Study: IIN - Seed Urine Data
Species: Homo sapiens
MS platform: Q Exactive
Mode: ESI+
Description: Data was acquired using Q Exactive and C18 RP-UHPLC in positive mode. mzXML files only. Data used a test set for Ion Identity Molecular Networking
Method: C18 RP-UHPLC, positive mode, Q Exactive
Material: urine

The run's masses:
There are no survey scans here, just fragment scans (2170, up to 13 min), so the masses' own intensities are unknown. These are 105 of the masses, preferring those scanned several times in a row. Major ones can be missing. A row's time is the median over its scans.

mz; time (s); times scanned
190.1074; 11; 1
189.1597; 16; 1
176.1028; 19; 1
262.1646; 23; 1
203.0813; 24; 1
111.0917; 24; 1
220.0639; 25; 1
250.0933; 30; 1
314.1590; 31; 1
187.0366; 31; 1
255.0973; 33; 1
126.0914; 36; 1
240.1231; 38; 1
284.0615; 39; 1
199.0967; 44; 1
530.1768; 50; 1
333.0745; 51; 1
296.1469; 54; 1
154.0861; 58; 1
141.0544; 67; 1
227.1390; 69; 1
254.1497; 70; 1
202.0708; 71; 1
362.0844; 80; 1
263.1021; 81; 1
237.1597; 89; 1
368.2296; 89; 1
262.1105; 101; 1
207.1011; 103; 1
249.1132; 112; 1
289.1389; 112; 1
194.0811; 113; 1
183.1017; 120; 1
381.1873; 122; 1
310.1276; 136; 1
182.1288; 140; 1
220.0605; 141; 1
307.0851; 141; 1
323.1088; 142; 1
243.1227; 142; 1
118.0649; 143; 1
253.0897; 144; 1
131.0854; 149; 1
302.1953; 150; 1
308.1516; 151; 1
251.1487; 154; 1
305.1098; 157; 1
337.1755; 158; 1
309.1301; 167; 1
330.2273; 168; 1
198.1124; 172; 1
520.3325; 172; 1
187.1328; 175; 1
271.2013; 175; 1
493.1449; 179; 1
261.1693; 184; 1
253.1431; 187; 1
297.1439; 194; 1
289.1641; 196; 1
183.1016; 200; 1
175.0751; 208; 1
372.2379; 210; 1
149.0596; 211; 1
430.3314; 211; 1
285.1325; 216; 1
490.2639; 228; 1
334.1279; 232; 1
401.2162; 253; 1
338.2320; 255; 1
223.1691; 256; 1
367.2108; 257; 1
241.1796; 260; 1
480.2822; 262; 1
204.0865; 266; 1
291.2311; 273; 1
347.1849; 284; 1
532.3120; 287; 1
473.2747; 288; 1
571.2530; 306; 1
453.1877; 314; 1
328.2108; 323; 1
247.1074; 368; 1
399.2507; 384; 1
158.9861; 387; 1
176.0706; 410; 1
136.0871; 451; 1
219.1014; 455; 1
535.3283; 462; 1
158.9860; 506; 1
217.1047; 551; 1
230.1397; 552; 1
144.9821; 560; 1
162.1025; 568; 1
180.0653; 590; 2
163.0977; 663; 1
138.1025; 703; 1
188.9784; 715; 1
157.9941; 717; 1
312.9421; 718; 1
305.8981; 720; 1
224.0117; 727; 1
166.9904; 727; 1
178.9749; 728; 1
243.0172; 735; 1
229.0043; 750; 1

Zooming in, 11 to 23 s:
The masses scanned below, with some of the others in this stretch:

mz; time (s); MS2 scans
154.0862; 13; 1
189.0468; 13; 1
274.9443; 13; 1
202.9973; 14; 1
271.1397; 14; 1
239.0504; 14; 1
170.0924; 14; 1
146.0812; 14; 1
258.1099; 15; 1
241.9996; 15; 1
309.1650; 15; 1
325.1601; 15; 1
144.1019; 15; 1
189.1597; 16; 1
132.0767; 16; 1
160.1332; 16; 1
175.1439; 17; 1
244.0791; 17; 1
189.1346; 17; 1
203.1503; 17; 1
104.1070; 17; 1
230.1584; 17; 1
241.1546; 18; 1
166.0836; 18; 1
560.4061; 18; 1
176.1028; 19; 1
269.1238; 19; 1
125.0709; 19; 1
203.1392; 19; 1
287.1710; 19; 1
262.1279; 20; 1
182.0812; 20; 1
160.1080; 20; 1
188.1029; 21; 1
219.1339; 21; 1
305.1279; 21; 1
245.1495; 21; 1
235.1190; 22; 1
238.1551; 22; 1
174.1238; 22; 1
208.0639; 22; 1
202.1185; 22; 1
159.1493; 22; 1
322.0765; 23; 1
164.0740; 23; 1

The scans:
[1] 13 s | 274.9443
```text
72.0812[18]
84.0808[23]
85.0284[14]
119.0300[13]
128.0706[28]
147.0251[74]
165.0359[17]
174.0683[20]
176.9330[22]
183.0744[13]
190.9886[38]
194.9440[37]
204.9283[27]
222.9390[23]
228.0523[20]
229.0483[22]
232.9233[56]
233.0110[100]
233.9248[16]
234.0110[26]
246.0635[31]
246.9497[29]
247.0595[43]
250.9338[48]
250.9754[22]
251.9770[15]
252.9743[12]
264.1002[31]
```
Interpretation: Precursor loses CO to 246.9497. Small ions: 72.0812 C4H10N+. Formula: undetermined. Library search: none.

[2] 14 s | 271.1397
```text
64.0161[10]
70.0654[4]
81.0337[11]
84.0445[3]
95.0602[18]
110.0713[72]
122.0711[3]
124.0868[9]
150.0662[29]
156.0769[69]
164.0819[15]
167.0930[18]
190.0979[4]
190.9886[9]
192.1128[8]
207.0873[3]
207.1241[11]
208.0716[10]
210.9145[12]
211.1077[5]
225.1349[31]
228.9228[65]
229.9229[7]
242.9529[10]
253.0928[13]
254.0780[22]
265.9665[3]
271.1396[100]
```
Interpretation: Ion formula probably C11H19N4O4+. (p = 0.66).
Peak formulas, by exact mass: 271.1396: precursor; 225.1349: C10H17N4O2+ (loss of CH2O2); 211.1077: C10H15N2O3+ (loss of CH4N2O); 208.0716: C9H10N3O3+; 207.1241: C10H15N4O+ (loss of CH2O2 + H2O); 207.0873: C9H11N4O2+; 192.1128: C10H14N3O+ (loss of CH5NO3); 190.0979: C10H12N3O+; 167.0930: C7H11N4O+; 164.0819: C8H10N3O+; 156.0769: C6H10N3O2+; 150.0662: C7H8N3O+; 124.0868: C6H10N3+; 122.0711: C6H8N3+; 110.0713: C5H8N3+; 95.0602: C5H7N2+; 84.0445: C4H6NO+; 81.0337: C5H5O+; 70.0654: C4H8N+

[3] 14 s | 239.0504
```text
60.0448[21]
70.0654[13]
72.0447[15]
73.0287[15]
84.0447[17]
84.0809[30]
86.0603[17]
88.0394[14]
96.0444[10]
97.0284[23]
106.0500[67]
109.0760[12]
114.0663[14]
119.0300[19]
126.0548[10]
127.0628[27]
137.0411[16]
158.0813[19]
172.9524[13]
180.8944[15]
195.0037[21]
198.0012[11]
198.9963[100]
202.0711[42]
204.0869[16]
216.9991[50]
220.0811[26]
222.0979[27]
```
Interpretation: Small ions: 109.0760 C6H9N2+, 106.0500 C3H8NO3+, 97.0284 C5H5O2+, 88.0394 C3H6NO2+, 86.0603 C4H8NO+, 84.0447 C4H6NO+, 73.0287 C3H5O2+, 72.0447 C3H6NO+, 70.0654 C4H8N+, 60.0448 C2H6NO+. Often a marker: 84.0447 (glutamate or glutamine fragment); isomers are possible. Formula: undetermined. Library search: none.

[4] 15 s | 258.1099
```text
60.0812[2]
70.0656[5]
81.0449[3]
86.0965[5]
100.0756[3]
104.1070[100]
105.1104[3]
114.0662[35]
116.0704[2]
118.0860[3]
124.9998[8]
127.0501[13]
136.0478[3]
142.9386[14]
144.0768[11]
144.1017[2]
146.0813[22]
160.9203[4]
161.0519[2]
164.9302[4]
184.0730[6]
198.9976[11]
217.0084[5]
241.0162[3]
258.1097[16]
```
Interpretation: Ion formula probably C8H21NO6P+. (p = 0.90). Class: Glycerophospholipids.
Peak formulas, by exact mass: 258.1097: precursor; 184.0730: C5H15NO4P+ (loss of C3H6O2); 146.0813: C6H12NO3+; 124.9998: C2H6O4P+; 104.1070: C5H14NO+; 86.0965: C5H12N+; 70.0656: C4H8N+

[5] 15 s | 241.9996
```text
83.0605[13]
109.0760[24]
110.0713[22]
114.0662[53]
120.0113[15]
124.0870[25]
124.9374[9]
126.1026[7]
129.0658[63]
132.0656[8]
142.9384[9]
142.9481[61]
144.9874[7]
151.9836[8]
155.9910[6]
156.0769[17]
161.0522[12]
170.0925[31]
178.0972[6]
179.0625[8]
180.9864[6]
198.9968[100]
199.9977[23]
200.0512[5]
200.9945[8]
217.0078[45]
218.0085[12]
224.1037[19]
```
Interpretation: Formula: undetermined. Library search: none.

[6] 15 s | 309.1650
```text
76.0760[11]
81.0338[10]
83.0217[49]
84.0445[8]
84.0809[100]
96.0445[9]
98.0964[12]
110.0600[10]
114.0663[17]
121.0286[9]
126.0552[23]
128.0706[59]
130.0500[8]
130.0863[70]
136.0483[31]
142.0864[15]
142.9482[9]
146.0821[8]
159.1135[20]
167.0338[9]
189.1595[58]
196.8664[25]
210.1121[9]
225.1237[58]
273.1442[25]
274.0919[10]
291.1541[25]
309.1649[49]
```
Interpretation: [M+H]+ of C12H24N2O7; best candidate, uncertain: fructosyl-lysine, NC(CCCCNCC(=O)C(O)C(O)C(O)CO)C(=O)O. (p = 0.64).
Peak formulas, by exact mass: 309.1649: precursor; 291.1541: C12H23N2O6+ (loss of H2O); 273.1442: C12H21N2O5+ (loss of 2 H2O); 225.1237: C11H17N2O3+; 210.1121: C11H16NO3+; 189.1595: C9H21N2O2+; 167.0338: C8H7O4+; 159.1135: C7H15N2O2+; 146.0821: C6H12NO3+; 142.0864: C7H12NO2+; 130.0863: C6H12NO2+; 130.0500: C5H8NO3+; 128.0706: C6H10NO2+; 126.0552: C6H8NO2+; 121.0286: C7H5O2+; 110.0600: C6H8NO+; 98.0964: C6H12N+; 96.0445: C5H6NO+; 84.0809: C5H10N+; 84.0445: C4H6NO+; 81.0338: C5H5O+; 76.0760: C3H10NO+
Ranked candidates for C12H24N2O7 [M+H]+: fructosyl-lysine, NC(CCCCNCC(=O)C(O)C(O)C(O)CO)C(=O)O 0.64; NC(CCCCNCC1(O)OCC(O)C(O)C1O)C(=O)O 0.04; e-Fructoselysine, NC(CCCCNCC1(O)OC(CO)C(O)C1O)C(=O)O 0.04; NCCCCC(NCC1(O)OC(CO)C(O)C1O)C(=O)O 0.03; something else 0.25

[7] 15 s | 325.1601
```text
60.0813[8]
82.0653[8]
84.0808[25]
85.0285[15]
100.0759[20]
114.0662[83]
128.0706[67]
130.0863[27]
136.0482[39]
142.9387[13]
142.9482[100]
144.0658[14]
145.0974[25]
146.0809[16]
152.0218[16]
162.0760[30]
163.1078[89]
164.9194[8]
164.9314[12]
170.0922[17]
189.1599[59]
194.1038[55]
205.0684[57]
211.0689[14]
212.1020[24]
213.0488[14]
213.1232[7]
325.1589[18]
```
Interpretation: Precursor loses C6H10O5 to 163.1078, C6H12O6 to 145.0974. Small ions: 170.0922 C7H12N3O2+, 163.1078 C6H15N2O3+, 146.0809 C6H12NO3+, 145.0974 C6H13N2O2+, 144.0658 C6H10NO3+, 130.0863 C6H12NO2+, 128.0706 C6H10NO2+, 100.0759 C5H10NO+, 85.0285 C4H5O2+, 84.0808 C5H10N+, 82.0653 C5H8N+, 60.0813 C3H10N+. Often a marker: 84.0808 (lysine or pipecolate immonium); isomers are possible. Formula: undetermined. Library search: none.

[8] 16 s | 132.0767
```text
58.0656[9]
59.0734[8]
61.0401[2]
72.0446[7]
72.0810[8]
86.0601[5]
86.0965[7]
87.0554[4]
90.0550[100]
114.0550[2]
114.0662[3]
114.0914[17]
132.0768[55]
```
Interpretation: Likely Creatine, CN(CC(=O)O)C(=N)N (C4H9N3O2, [M+H]+). (p = 0.81).
Peak formulas, by exact mass: 132.0768: precursor; 90.0550: C3H8NO2+ (loss of CH2N2); 87.0554: C3H7N2O+ (loss of CH3NO); 72.0446: C3H6NO+ (loss of CH4N2O); 58.0656: C3H8N+ (loss of CH2N2O2)
Ranked candidates for C4H9N3O2 [M+H]+: Creatine, CN(CC(=O)O)C(=N)N 0.81; something else 0.19

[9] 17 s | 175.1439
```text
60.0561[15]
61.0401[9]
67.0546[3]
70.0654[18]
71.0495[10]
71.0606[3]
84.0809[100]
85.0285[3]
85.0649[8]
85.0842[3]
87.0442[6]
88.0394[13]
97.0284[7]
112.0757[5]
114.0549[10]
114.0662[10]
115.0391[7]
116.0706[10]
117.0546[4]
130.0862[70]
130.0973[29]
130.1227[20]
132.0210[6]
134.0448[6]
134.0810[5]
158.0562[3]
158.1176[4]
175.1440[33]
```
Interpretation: Ion C8H19N2O2+, likely [M+H]+ of C8H18N2O2; structure open. (p = 0.79).
Peak formulas, by exact mass: 175.1440: precursor; 130.1227: C7H16NO+ (loss of CH3NO); 130.0862: C6H12NO2+ (loss of C2H7N); 116.0706: C5H10NO2+ (loss of C3H9N); 112.0757: C6H10NO+; 88.0394: C3H6NO2+ (loss of C5H13N); 87.0442: C4H7O2+ (loss of C4H12N2); 85.0649: C5H9O+ (loss of C3H10N2O); 84.0809: C5H10N+ (loss of C3H9NO2); 71.0495: C4H7O+; 70.0654: C4H8N+

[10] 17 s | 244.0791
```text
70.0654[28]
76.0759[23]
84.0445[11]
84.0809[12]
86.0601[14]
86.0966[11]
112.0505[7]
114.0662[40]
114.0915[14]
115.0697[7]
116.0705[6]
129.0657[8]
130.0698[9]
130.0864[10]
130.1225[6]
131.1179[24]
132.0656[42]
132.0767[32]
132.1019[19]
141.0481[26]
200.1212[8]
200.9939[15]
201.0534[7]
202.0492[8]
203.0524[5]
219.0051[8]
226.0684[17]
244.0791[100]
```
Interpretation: Ion C8H15NNaO6+, likely [M+Na]+ of C8H15NO6; structure open. (p = 0.92).
Peak formulas, by exact mass: 244.0791: precursor; 226.0684: C8H13NNaO5+ (loss of H2O); 203.0524: C6H12NaO6+ (loss of C2H3N); 132.1019: C6H14NO2+; 132.0656: C5H10NO3+; 130.0864: C6H12NO2+; 114.0915: C6H12NO+; 86.0966: C5H12N+; 86.0601: C4H8NO+; 84.0809: C5H10N+; 84.0445: C4H6NO+; 76.0759: C3H10NO+; 70.0654: C4H8N+
Ranked candidates for C8H15NO6 [M+Na]+: N-acetylglucosamine, CC(=O)NC1C(O)OC(CO)C(O)C1O 0.06; N-Acetyl-D-Mannosamine, CC(=O)NC(C=O)C(O)C(O)C(O)CO 0.05; something else 0.89

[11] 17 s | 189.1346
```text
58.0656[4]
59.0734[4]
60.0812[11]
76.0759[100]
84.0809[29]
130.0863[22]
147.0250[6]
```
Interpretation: Ion formula probably C7H17N4O2+. (p = 0.79).
Peak formulas, by exact mass: 130.0863: C6H12NO2+ (loss of CH5N3); 84.0809: C5H10N+; 76.0759: C3H10NO+; 60.0812: C3H10N+

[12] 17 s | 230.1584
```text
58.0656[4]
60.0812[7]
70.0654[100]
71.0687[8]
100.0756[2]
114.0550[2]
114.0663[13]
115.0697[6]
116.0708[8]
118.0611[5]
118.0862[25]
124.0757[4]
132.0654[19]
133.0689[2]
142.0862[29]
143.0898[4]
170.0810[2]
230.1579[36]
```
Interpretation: The ion is C11H21N2O3+. The selected precursor is its M+1 isotope peak. (p = 0.93)

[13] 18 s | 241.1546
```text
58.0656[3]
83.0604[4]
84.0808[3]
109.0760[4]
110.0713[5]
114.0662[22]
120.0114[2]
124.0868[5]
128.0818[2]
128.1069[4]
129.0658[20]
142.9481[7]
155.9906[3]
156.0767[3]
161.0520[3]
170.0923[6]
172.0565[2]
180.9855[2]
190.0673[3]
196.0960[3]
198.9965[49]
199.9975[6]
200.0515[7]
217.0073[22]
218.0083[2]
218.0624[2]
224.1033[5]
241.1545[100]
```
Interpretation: Ion formula probably C12H21N2O3+. The call may need more than this one scan.

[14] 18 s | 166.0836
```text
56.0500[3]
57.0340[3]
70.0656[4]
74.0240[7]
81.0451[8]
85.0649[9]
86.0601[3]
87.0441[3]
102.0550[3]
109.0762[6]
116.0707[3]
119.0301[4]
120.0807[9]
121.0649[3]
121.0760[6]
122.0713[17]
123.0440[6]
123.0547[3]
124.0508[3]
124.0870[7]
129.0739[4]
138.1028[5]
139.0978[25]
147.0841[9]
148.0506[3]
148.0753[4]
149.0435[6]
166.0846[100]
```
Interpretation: The ion is C7H13NNaO2+. Another ion of the same compound would help confirm this.

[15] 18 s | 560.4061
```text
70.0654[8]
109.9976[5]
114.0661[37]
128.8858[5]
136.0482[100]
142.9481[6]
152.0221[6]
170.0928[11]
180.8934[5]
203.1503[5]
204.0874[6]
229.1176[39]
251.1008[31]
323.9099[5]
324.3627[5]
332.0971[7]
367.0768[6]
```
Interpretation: Small ions: 114.0661 C4H8N3O+, 70.0654 C4H8N+. Formula: undetermined. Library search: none.

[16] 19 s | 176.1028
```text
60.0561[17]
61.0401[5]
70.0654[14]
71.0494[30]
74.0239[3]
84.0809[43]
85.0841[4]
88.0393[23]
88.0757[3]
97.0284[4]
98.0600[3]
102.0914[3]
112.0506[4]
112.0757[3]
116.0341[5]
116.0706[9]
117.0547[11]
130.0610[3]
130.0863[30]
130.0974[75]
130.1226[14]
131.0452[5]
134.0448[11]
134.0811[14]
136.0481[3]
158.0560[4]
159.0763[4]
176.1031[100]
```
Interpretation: Ion C6H14N3O3+, likely [M+H]+ of C6H13N3O3; structure open. (p = 0.98).
Peak formulas, by exact mass: 176.1031: precursor; 159.0763: C6H11N2O3+ (loss of NH3); 134.0811: C5H12NO3+ (loss of CH2N2); 131.0452: C4H7N2O3+ (loss of C2H7N); 130.0974: C5H12N3O+ (loss of CH2O2); 117.0547: C5H9O3+ (loss of CH5N3); 116.0706: C5H10NO2+ (loss of CH4N2O); 116.0341: C4H6NO3+ (loss of C2H8N2); 112.0506: C4H6N3O+; 98.0600: C5H8NO+ (loss of CH6N2O2); 97.0284: C5H5O2+; 88.0757: C4H10NO+ (loss of C2H4N2O2); 88.0393: C3H6NO2+ (loss of C3H8N2O); 84.0809: C5H10N+ (loss of CH4N2O3); 74.0239: C2H4NO2+; 71.0494: C4H7O+; 70.0654: C4H8N+
Ranked candidates for C6H13N3O3 [M+H]+: 5-Guanidino-2-hydroxypentanoic acid, N=C(N)NCCCC(O)C(=O)O 0.35; something else 0.65

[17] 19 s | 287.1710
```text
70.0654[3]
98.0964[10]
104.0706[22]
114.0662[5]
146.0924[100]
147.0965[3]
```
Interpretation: Ranked ion formulas (unconfirmed): C12H23N4O4+ 0.69. The first would be C12H22N4O4 as [M+H]+. Under C12H23N4O4+: peaks explained: 146.0924 C5H12N3O2+, 114.0662 C4H8N3O+, 104.0706 C4H10NO2+, 98.0964 C6H12N+. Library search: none.

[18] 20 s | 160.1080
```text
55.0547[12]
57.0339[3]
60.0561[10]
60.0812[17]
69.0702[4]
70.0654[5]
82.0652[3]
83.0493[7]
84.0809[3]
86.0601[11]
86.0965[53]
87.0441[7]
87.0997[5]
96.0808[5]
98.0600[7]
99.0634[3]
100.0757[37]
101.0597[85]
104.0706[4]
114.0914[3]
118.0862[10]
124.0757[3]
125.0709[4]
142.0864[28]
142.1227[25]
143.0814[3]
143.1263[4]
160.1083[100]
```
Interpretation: Ion C6H14N3O2+, likely [M+H]+ of C6H13N3O2; structure open. (p = 0.92).
Peak formulas, by exact mass: 160.1083: precursor; 143.0814: C6H11N2O2+ (loss of NH3); 125.0709: C6H9N2O+ (loss of H2O + NH3); 118.0862: C5H12NO2+ (loss of CH2N2); 104.0706: C4H10NO2+ (loss of C2H4N2); 101.0597: C5H9O2+ (loss of CH5N3); 100.0757: C5H10NO+ (loss of CH4N2O); 98.0600: C5H8NO+ (loss of CH6N2O); 87.0441: C4H7O2+ (loss of C2H7N3); 86.0965: C5H12N+ (loss of CH2N2O2); 86.0601: C4H8NO+ (loss of C2H6N2O); 83.0493: C5H7O+ (loss of CH7N3O); 82.0652: C5H8N+ (loss of CH6N2O2); 70.0654: C4H8N+ (loss of C2H6N2O2); 69.0702: C5H9+ (loss of CH5N3O2); 60.0812: C3H10N+; 55.0547: C4H7+
Ranked candidates for C6H13N3O2 [M+H]+: delta-guanidinovaleric acid, N=C(N)NCCCCC(=O)O 0.14; something else 0.86

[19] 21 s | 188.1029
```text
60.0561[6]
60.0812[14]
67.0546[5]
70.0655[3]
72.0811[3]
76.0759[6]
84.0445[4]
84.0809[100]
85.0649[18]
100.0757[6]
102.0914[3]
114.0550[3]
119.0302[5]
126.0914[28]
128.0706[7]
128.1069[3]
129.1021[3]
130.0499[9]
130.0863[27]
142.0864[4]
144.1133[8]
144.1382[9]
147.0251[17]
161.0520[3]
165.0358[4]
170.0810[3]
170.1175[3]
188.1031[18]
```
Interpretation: The ion is C7H14N3O3+. (p = 0.96).
Peak formulas, by exact mass: 188.1031: precursor; 144.1133: C6H14N3O+ (loss of CO2); 130.0863: C6H12NO2+ (loss of CH2N2O); 130.0499: C5H8NO3+ (loss of C2H6N2); 128.0706: C6H10NO2+ (loss of CH4N2O); 100.0757: C5H10NO+ (loss of C2H4N2O2); 85.0649: C5H9O+; 84.0809: C5H10N+; 76.0759: C3H10NO+; 67.0546: C5H7+; 60.0812: C3H10N+
Ranked candidates for C7H13N3O3 [M+H]+: 5-guanidino-3-methyl-2-oxopentanoic acid, CC(CCNC(=N)N)C(=O)C(=O)O 0.11; 6-(diaminomethylideneamino)-2-oxohexanoic acid, NC(N)=NCCCCC(=O)C(=O)O 0.05; something else 0.84

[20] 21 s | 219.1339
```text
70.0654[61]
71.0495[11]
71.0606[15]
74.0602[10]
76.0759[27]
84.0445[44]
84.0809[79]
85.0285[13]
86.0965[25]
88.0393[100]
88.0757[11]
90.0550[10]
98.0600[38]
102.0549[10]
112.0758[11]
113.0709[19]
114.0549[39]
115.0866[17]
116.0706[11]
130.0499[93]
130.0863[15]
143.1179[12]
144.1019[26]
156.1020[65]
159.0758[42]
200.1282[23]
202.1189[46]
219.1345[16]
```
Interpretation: Ion C9H19N2O4+, likely [M+H]+ of C9H18N2O4; structure open. (p = 0.96).
Peak formulas, by exact mass: 219.1345: precursor; 159.0758: C6H11N2O3+ (loss of C3H8O); 156.1020: C8H14NO2+ (loss of CH5NO2); 144.1019: C7H14NO2+ (loss of C2H5NO2); 143.1179: C7H15N2O+ (loss of C2H4O3); 130.0863: C6H12NO2+ (loss of C3H7NO2); 130.0499: C5H8NO3+ (loss of C4H11NO); 116.0706: C5H10NO2+; 115.0866: C5H11N2O+; 114.0549: C5H8NO2+; 113.0709: C5H9N2O+; 112.0758: C6H10NO+; 102.0549: C4H8NO2+; 98.0600: C5H8NO+; 90.0550: C3H8NO2+; 88.0757: C4H10NO+; 88.0393: C3H6NO2+; 86.0965: C5H12N+; 85.0285: C4H5O2+; 84.0809: C5H10N+; 84.0445: C4H6NO+; 76.0759: C3H10NO+; 74.0602: C3H8NO+; 71.0606: C3H7N2+; 71.0495: C4H7O+; 70.0654: C4H8N+
Ranked candidates for C9H18N2O4 [M+H]+: 3-hydroxybutyroyl ornithine, CC(O)CC(=O)NC(CCCN)C(=O)O 0.27; 2-(5-aminopentanoylamino)-3-hydroxybutanoic acid, CC(O)C(NC(=O)CCCCN)C(=O)O 0.07; something else 0.66

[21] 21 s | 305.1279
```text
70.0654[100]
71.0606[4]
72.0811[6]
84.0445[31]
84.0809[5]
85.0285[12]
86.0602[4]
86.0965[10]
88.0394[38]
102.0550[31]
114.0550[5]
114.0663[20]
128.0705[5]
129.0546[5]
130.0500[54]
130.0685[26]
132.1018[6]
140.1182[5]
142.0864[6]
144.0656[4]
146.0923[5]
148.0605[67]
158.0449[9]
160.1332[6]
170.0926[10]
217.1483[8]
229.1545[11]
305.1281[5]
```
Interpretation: Small ions: 146.0923 C5H12N3O2+, 142.0864 C7H12NO2+, 130.0500 C5H8NO3+, 114.0550 C5H8NO2+, 102.0550 C4H8NO2+, 88.0394 C3H6NO2+, 86.0965 C5H12N+, 85.0285 C4H5O2+, 84.0809 C5H10N+, 84.0445 C4H6NO+, 72.0811 C4H10N+, 70.0654 C4H8N+. Often a marker: 84.0445 (glutamate or glutamine fragment), 70.0654 (proline immonium); isomers are possible. Ranked ion formulas (unconfirmed): C11H21N4O4S+ 0.38. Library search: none.

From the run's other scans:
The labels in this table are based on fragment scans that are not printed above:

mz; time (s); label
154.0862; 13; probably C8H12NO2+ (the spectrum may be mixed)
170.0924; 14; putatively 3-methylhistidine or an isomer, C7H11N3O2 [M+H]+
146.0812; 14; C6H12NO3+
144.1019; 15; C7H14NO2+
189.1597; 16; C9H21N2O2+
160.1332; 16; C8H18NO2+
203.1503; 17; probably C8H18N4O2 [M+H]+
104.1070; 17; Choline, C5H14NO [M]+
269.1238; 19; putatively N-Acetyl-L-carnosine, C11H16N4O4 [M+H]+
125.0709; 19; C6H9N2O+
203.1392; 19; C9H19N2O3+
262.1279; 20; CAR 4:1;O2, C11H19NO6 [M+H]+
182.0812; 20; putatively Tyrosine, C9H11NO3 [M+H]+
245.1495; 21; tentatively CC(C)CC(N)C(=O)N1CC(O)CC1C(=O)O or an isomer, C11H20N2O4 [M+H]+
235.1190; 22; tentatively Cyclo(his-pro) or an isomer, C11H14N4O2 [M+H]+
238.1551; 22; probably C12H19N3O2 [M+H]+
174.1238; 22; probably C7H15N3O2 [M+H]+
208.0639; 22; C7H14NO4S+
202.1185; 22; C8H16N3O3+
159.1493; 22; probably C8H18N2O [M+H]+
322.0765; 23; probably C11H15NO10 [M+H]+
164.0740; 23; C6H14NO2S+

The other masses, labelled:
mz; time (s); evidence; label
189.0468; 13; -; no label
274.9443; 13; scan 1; no label
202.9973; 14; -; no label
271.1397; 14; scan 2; tentatively C11H19N4O4+
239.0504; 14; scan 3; no label
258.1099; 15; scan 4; tentatively C8H21NO6P+
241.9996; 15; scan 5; no label
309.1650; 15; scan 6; tentatively fructosyl-lysine, C12H24N2O7 [M+H]+
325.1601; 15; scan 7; no label
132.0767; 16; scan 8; likely Creatine, C4H9N3O2 [M+H]+
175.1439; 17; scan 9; probably C8H18N2O2 [M+H]+
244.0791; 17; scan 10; probably C8H15NO6 [M+Na]+
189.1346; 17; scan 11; tentatively C7H17N4O2+
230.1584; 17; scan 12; perhaps an isotope peak of C11H21N2O3+
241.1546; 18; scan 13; tentatively C12H21N2O3+
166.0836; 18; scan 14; probably C7H13NNaO2+
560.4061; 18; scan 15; no label
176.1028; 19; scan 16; probably C6H13N3O3 [M+H]+
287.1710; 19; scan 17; no label
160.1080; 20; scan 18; probably C6H13N3O2 [M+H]+
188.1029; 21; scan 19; C7H14N3O3+
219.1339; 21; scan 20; probably C9H18N2O4 [M+H]+
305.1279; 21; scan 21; no label